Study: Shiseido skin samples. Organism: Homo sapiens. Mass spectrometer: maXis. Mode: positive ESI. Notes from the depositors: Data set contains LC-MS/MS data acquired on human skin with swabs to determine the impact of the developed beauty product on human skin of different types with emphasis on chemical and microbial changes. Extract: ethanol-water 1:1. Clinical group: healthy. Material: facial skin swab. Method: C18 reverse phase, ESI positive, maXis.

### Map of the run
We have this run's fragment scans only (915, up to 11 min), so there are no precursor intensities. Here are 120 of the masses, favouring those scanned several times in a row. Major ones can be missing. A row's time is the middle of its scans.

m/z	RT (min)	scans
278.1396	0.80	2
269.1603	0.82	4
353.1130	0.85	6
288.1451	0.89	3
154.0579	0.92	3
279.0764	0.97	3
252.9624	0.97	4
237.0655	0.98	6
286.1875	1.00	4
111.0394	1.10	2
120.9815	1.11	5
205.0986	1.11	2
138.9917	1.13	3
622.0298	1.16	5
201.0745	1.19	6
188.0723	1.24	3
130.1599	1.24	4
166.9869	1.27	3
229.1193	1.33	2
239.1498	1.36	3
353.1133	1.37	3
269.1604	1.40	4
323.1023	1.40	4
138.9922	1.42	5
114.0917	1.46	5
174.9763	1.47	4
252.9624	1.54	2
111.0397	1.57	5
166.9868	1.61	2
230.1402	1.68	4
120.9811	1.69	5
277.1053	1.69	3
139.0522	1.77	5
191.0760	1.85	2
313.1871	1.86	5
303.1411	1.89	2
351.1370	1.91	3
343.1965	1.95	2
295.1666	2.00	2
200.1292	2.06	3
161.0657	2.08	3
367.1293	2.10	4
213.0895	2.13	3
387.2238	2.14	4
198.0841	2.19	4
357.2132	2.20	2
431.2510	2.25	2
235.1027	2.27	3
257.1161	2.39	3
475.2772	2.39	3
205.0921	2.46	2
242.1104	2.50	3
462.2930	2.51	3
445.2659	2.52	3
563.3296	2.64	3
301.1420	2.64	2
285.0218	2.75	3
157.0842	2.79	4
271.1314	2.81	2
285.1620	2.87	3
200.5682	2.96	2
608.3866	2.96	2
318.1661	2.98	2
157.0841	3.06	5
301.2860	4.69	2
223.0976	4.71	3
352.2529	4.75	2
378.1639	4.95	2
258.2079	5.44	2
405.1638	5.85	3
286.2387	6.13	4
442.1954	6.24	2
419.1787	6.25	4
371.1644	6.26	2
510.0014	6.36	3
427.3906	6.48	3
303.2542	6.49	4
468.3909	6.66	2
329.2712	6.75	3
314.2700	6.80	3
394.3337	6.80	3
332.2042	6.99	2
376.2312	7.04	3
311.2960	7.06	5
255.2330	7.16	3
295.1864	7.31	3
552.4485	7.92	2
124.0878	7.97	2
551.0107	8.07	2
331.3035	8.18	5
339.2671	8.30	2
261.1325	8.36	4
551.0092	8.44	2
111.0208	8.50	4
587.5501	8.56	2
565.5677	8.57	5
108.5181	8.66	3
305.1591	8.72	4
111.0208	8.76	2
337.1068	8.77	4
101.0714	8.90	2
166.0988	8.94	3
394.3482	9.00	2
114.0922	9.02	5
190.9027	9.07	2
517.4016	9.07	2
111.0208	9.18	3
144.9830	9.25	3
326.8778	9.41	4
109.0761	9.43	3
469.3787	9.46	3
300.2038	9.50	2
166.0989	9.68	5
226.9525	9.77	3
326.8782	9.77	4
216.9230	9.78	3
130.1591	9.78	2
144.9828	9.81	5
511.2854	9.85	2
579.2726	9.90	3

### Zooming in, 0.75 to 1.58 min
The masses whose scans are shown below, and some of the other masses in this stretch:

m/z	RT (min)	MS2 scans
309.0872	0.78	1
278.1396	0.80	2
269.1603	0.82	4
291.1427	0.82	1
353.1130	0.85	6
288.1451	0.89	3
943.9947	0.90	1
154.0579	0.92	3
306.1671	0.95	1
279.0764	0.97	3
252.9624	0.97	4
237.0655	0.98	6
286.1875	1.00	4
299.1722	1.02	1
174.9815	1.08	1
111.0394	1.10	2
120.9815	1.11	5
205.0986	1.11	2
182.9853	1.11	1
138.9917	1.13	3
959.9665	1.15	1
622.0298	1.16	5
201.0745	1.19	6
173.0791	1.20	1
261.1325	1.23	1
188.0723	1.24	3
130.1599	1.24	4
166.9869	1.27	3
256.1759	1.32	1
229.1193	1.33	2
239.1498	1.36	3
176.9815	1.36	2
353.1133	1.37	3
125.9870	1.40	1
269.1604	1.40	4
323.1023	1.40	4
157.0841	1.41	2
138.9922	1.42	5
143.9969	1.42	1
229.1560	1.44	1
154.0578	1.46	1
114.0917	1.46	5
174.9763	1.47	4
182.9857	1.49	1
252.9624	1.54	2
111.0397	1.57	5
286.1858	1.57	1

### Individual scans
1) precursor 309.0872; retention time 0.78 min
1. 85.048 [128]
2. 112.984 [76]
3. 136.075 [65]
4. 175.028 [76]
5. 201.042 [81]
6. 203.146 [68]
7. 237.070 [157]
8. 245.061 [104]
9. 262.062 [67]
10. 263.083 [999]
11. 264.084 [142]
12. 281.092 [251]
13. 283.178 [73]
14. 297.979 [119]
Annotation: Ion formula probably C17H13N2O4+. (p = 0.72).
Peak formulas, by exact mass:
- 281.092: C16H13N2O3+ loss of CO
- 263.083: C16H11N2O2+ loss of CH2O2
Ranked candidates for C17H12N2O4 [M+H]+:
- Flazin, O=C(O)c1cc2c([nH]c3ccccc32)c(-c2ccc(CO)o2)n1, p=33%
- none of these, p=67%

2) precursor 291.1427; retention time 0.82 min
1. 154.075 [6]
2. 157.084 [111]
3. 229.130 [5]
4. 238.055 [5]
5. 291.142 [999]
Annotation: Likely formula C11H24O7 ([M+Na]+, ion C11H24NaO7+). This ion alone may not settle the call. (p = 0.80).
Peak formulas, by exact mass:
- 291.142: precursor
- 157.084: C6H14NaO3+

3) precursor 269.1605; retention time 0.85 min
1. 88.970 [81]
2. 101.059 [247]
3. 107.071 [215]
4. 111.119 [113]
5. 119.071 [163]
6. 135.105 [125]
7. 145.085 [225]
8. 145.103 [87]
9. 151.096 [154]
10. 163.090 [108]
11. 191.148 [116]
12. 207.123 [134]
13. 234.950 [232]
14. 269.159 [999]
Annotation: Appears at about the same time as scan 2, and together they fit one molecule, C11H24O7, as [M+Na]+ there and [M+H]+ here. The ion is then C11H25O7+.

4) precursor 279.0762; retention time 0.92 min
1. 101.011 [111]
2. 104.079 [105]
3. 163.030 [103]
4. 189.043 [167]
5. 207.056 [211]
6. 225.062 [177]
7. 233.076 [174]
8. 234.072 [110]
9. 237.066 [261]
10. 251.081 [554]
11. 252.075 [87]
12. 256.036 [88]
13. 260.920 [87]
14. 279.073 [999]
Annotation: Ion formula probably C16H11N2O3+. (p = 0.66).
Peak formulas, by exact mass:
- 251.081: C15H11N2O2+ loss of CO
- 237.066: C14H9N2O2+ loss of C2H2O
- 207.056: C13H7N2O+ loss of C3H4O2

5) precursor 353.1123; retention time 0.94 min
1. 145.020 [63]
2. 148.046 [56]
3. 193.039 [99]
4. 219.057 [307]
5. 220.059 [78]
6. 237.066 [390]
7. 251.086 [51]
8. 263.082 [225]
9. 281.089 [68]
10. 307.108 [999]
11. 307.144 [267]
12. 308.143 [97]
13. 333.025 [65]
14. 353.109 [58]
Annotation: Ion formula probably C19H17N2O5+. (p = 0.56).
Peak formulas, by exact mass:
- 307.108: C18H15N2O3+ loss of CH2O2
- 281.089: C16H13N2O3+ loss of C3H4O2
- 263.082: C16H11N2O2+ loss of C3H6O3
- 237.066: C14H9N2O2+

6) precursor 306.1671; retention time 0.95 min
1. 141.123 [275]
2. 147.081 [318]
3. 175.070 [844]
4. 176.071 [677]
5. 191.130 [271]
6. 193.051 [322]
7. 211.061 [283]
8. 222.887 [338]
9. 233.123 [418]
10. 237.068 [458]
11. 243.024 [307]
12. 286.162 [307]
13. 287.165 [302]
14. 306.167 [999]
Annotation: The ion is C12H24N3O6+. A better scan would help confirm this.

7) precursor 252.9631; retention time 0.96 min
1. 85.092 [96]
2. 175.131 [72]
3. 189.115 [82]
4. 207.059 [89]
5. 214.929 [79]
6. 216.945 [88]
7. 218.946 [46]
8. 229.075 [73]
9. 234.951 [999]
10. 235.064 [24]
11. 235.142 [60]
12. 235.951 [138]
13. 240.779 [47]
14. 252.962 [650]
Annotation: Likely inorganic or metal-containing ion. (p = 0.80)

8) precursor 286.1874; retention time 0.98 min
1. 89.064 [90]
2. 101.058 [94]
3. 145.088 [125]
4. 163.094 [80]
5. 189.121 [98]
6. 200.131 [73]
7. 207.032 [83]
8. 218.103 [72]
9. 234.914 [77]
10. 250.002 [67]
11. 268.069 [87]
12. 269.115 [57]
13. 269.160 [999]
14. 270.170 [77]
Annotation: Likely formula C11H24O7 ([M+NH4]+, ion C11H28NO7+). A better scan would help confirm this. (p = 0.90).
Peak formulas, by exact mass:
- 269.160: C11H25O7+ loss of NH3
Ranked candidates for C11H24O7 [M+NH4]+:
- 2-[2-[2,3-bis(2-hydroxyethoxy)propoxy]ethoxy]ethanol, OCCOCCOCC(COCCO)OCCO, p=12%
- 1,3-bis[2-(2-hydroxyethoxy)ethoxy]propan-2-ol, OCCOCCOCC(O)COCCOCCO, p=12%
- OCCOCC(CO)(COCCO)COCCO, p=6%
- COCC(CO)(CO)COCC(CO)(CO)CO, p=6%
- none of these, p=64%

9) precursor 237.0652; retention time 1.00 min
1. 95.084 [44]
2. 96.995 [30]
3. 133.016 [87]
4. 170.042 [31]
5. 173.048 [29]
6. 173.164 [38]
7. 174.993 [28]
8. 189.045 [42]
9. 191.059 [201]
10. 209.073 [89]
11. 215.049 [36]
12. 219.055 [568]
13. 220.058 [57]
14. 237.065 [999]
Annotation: Likely metal adduct ion. (p = 0.87)

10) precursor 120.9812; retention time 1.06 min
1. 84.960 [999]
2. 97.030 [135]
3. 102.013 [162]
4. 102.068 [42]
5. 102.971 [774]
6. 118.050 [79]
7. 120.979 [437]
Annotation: Losses from the precursor: H2O to 102.971, 2 H2O to 84.960.

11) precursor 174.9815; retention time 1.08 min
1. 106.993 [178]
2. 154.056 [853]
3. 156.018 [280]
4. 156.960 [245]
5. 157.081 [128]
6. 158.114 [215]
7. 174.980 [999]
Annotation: Likely inorganic or metal-containing ion. A better scan would help confirm this. (p = 0.68)

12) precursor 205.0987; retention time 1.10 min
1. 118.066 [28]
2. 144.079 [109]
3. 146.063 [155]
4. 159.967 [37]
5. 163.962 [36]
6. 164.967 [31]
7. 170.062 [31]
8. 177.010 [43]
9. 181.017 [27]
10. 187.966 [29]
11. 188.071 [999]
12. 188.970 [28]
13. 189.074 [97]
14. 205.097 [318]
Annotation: [M+H]+ of C11H12N2O2, probably Tryptophan, NC(Cc1c[nH]c2ccccc12)C(=O)O. A better scan would help confirm this. (p = 0.71).
Peak formulas, by exact mass:
- 205.097: precursor
- 188.071: C11H10NO2+ loss of NH3
- 144.079: C10H10N+ loss of CH3NO2
Ranked candidates for C11H12N2O2 [M+H]+:
- Tryptophan, NC(Cc1c[nH]c2ccccc12)C(=O)O, p=71%
- none of these, p=29%

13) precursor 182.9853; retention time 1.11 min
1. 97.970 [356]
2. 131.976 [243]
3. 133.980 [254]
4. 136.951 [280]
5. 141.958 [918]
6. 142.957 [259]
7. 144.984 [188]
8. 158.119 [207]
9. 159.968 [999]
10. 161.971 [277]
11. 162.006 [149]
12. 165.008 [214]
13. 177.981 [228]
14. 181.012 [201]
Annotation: Likely inorganic or metal-containing ion. A better scan would help confirm this. (p = 0.78)

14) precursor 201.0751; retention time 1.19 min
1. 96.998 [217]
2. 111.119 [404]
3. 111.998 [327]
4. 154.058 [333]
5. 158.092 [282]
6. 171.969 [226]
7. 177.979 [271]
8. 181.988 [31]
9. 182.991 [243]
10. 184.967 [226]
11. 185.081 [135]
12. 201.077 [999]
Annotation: Likely inorganic or metal-containing ion. A better scan would help confirm this. (p = 0.76)

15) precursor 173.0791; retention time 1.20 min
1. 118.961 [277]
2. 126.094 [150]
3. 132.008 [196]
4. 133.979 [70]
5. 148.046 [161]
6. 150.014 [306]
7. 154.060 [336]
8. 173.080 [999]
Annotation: Ion formula probably C6H14NaO4+. This ion alone may not settle the call.

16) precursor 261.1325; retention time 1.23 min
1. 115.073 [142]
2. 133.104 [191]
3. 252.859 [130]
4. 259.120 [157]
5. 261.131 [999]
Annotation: Ion formula probably C10H22NaO6+. This ion alone may not settle the call.

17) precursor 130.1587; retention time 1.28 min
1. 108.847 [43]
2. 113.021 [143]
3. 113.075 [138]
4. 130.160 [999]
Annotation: Ion formula probably C8H20N+.

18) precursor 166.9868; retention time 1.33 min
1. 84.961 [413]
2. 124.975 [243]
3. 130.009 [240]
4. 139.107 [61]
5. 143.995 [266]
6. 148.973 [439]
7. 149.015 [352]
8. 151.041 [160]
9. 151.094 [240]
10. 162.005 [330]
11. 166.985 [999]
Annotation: Likely inorganic or metal-containing ion. A better scan would help confirm this. (p = 0.77)

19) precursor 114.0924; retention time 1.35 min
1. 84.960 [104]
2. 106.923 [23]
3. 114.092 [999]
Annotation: Ion formula probably C6H12NO+. A better scan would help confirm this.

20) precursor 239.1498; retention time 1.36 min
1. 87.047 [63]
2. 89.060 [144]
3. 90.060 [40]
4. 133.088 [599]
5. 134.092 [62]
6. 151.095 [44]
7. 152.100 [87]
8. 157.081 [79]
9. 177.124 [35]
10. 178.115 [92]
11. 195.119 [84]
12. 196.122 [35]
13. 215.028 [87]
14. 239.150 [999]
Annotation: [M+H]+ of C10H22O6, probably pentaethylene glycol, OCCOCCOCCOCCOCCO. A better scan would help confirm this. (p = 0.86).
Peak formulas, by exact mass:
- 239.150: precursor
- 151.095: C6H15O4+ (piece *OCCOCCOCCO)
- 133.088: C6H13O3+ (piece *CCOCCOCCO)
- 89.060: C4H9O2+ (piece *CCOCCO)
Ranked candidates for C10H22O6 [M+H]+:
- pentaethylene glycol, OCCOCCOCCOCCOCCO, p=86%
- none of these, p=14%

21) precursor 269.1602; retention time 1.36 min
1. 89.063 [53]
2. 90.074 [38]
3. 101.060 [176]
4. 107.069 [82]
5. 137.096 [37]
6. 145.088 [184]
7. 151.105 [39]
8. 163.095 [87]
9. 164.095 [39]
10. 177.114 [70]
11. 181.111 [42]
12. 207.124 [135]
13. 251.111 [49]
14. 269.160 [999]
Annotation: Ion formula probably C11H25O7+. A better scan would help confirm this.

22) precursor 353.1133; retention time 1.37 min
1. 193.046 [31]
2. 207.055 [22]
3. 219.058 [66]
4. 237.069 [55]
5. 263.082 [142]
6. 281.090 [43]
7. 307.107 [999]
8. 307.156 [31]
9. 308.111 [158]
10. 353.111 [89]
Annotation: Ion formula probably C19H17N2O5+. A better scan would help confirm this. (p = 0.74).
Peak formulas, by exact mass:
- 353.111: precursor
- 307.107: C18H15N2O3+ loss of CH2O2
- 281.090: C16H13N2O3+ loss of C3H4O2
- 263.082: C16H11N2O2+ loss of C3H6O3
- 237.069: C14H9N2O2+

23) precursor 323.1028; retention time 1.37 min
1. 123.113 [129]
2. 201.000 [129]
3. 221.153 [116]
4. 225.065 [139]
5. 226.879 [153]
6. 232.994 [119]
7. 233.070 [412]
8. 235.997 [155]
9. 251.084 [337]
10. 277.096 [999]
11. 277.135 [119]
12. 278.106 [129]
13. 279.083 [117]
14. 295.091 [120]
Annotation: Ion formula probably C18H15N2O4+. (p = 0.57).
Peak formulas, by exact mass:
- 277.096: C17H13N2O2+ loss of CH2O2
- 251.084: C15H11N2O2+ loss of C3H4O2
- 233.070: C15H9N2O+ loss of C3H6O3
- 225.065: C13H9N2O2+ loss of C5H6O2

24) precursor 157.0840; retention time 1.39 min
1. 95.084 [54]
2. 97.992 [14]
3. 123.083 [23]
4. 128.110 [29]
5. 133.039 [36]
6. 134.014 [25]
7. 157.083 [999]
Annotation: Ion formula probably C6H14NaO3+. A better scan would help confirm this.

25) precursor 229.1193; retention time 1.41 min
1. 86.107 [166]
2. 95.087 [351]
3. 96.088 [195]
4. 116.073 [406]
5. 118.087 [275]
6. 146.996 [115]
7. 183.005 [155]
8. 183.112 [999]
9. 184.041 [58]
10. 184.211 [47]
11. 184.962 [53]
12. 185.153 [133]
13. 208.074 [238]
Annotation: Losses from the precursor: CH2O2 to 183.112. Fragments with one fitting formula: 118.087 C5H12NO2+, 95.087 C7H11+.

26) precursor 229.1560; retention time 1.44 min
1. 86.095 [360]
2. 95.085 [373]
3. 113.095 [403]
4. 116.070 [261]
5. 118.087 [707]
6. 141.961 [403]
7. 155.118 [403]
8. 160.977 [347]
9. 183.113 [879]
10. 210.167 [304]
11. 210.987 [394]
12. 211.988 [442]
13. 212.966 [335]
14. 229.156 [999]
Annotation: Likely formula C11H20N2O3 ([M+H]+, ion C11H21N2O3+). A better scan would help confirm this. (p = 0.91).
Peak formulas, by exact mass:
- 229.156: precursor
- 183.113: C9H15N2O2+ loss of C2H6O
- 155.118: C8H15N2O+ loss of C3H6O2
- 118.087: C5H12NO2+
- 116.070: C5H10NO2+
- 113.095: C7H13O+
- 95.085: C7H11+
- 86.095: C5H12N+

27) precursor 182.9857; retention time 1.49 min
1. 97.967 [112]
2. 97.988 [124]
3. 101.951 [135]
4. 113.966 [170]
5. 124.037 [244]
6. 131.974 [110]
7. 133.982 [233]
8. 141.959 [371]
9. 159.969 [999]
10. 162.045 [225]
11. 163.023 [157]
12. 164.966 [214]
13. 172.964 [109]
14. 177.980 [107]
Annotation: Ion formula probably C9H4NaOS+. A better scan would help confirm this. Some main peaks are unassigned, so the spectrum may be mixed.

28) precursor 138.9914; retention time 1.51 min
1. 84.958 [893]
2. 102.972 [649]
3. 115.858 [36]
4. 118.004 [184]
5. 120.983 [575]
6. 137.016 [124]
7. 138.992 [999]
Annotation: Likely calcium adduct ion: CaCH7O5+. (p = 0.79)

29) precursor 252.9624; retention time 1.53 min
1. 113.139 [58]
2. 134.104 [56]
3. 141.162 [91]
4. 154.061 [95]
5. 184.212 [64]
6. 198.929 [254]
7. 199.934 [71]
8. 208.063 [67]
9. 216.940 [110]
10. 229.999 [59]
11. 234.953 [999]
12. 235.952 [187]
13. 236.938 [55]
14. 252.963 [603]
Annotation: Likely inorganic or metal-containing ion. (p = 0.80)

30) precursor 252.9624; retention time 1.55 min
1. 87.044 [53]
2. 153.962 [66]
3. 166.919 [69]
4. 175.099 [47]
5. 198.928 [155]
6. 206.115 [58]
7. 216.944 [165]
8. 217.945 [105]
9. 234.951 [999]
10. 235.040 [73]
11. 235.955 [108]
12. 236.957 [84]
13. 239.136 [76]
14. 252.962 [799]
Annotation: Likely inorganic or metal-containing ion. (p = 0.80)

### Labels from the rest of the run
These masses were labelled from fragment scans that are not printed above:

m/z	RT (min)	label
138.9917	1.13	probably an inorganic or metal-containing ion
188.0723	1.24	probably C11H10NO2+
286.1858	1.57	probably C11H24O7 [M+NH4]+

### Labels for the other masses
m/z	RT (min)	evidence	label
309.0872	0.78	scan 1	tentatively C17H13N2O4+
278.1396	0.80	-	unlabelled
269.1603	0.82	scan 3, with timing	probably [M+H]+ of the molecule that gives 291.1427 (C11H24O7)
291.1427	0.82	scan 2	probably C11H24O7 [M+Na]+
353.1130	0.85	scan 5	tentatively C19H17N2O5+
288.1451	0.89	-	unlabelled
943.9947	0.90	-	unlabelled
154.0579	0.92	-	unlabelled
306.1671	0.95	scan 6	probably C12H24N3O6+
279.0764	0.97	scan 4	tentatively C16H11N2O3+
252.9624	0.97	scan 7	probably an inorganic or metal-containing ion
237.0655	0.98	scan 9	probably a metal adduct ion
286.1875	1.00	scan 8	probably C11H24O7 [M+NH4]+
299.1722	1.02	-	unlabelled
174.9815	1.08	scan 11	probably an inorganic or metal-containing ion
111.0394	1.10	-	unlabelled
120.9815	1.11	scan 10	unlabelled
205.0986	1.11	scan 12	likely Tryptophan, C11H12N2O2 [M+H]+
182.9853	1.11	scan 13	probably an inorganic or metal-containing ion
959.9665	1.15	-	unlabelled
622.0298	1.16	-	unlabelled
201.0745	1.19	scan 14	probably an inorganic or metal-containing ion
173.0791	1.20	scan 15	tentatively C6H14NaO4+
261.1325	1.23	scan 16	tentatively C10H22NaO6+
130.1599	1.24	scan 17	tentatively C8H20N+
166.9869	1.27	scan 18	probably an inorganic or metal-containing ion
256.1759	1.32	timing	probably [M+NH4]+ of the molecule that gives 239.1498 (likely pentaethylene glycol), usually a lab contaminant
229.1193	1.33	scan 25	unlabelled
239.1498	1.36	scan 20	likely pentaethylene glycol, C10H22O6 [M+H]+, usually a lab contaminant
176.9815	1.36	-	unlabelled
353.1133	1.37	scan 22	tentatively C19H17N2O5+
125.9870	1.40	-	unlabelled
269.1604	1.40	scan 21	tentatively C11H25O7+
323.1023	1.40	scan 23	tentatively C18H15N2O4+
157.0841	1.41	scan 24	tentatively C6H14NaO3+
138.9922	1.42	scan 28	probably a calcium adduct ion
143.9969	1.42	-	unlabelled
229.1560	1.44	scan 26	probably C11H20N2O3 [M+H]+
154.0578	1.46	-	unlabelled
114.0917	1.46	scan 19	tentatively C6H12NO+
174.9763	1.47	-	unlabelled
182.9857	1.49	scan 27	tentatively C9H4NaOS+ (the spectrum may be mixed)
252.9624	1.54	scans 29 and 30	probably an inorganic or metal-containing ion
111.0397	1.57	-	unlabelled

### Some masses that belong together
- At 0.82 min, 2 masses probably come from one molecule, C11H24O7: 291.1427 [M+Na]+ and 269.1603 [M+H]+.
- At 1.36 min, 2 masses probably come from one molecule, likely pentaethylene glycol (C10H22O6), usually a lab contaminant: 239.1498 [M+H]+ and 256.1759 [M+NH4]+.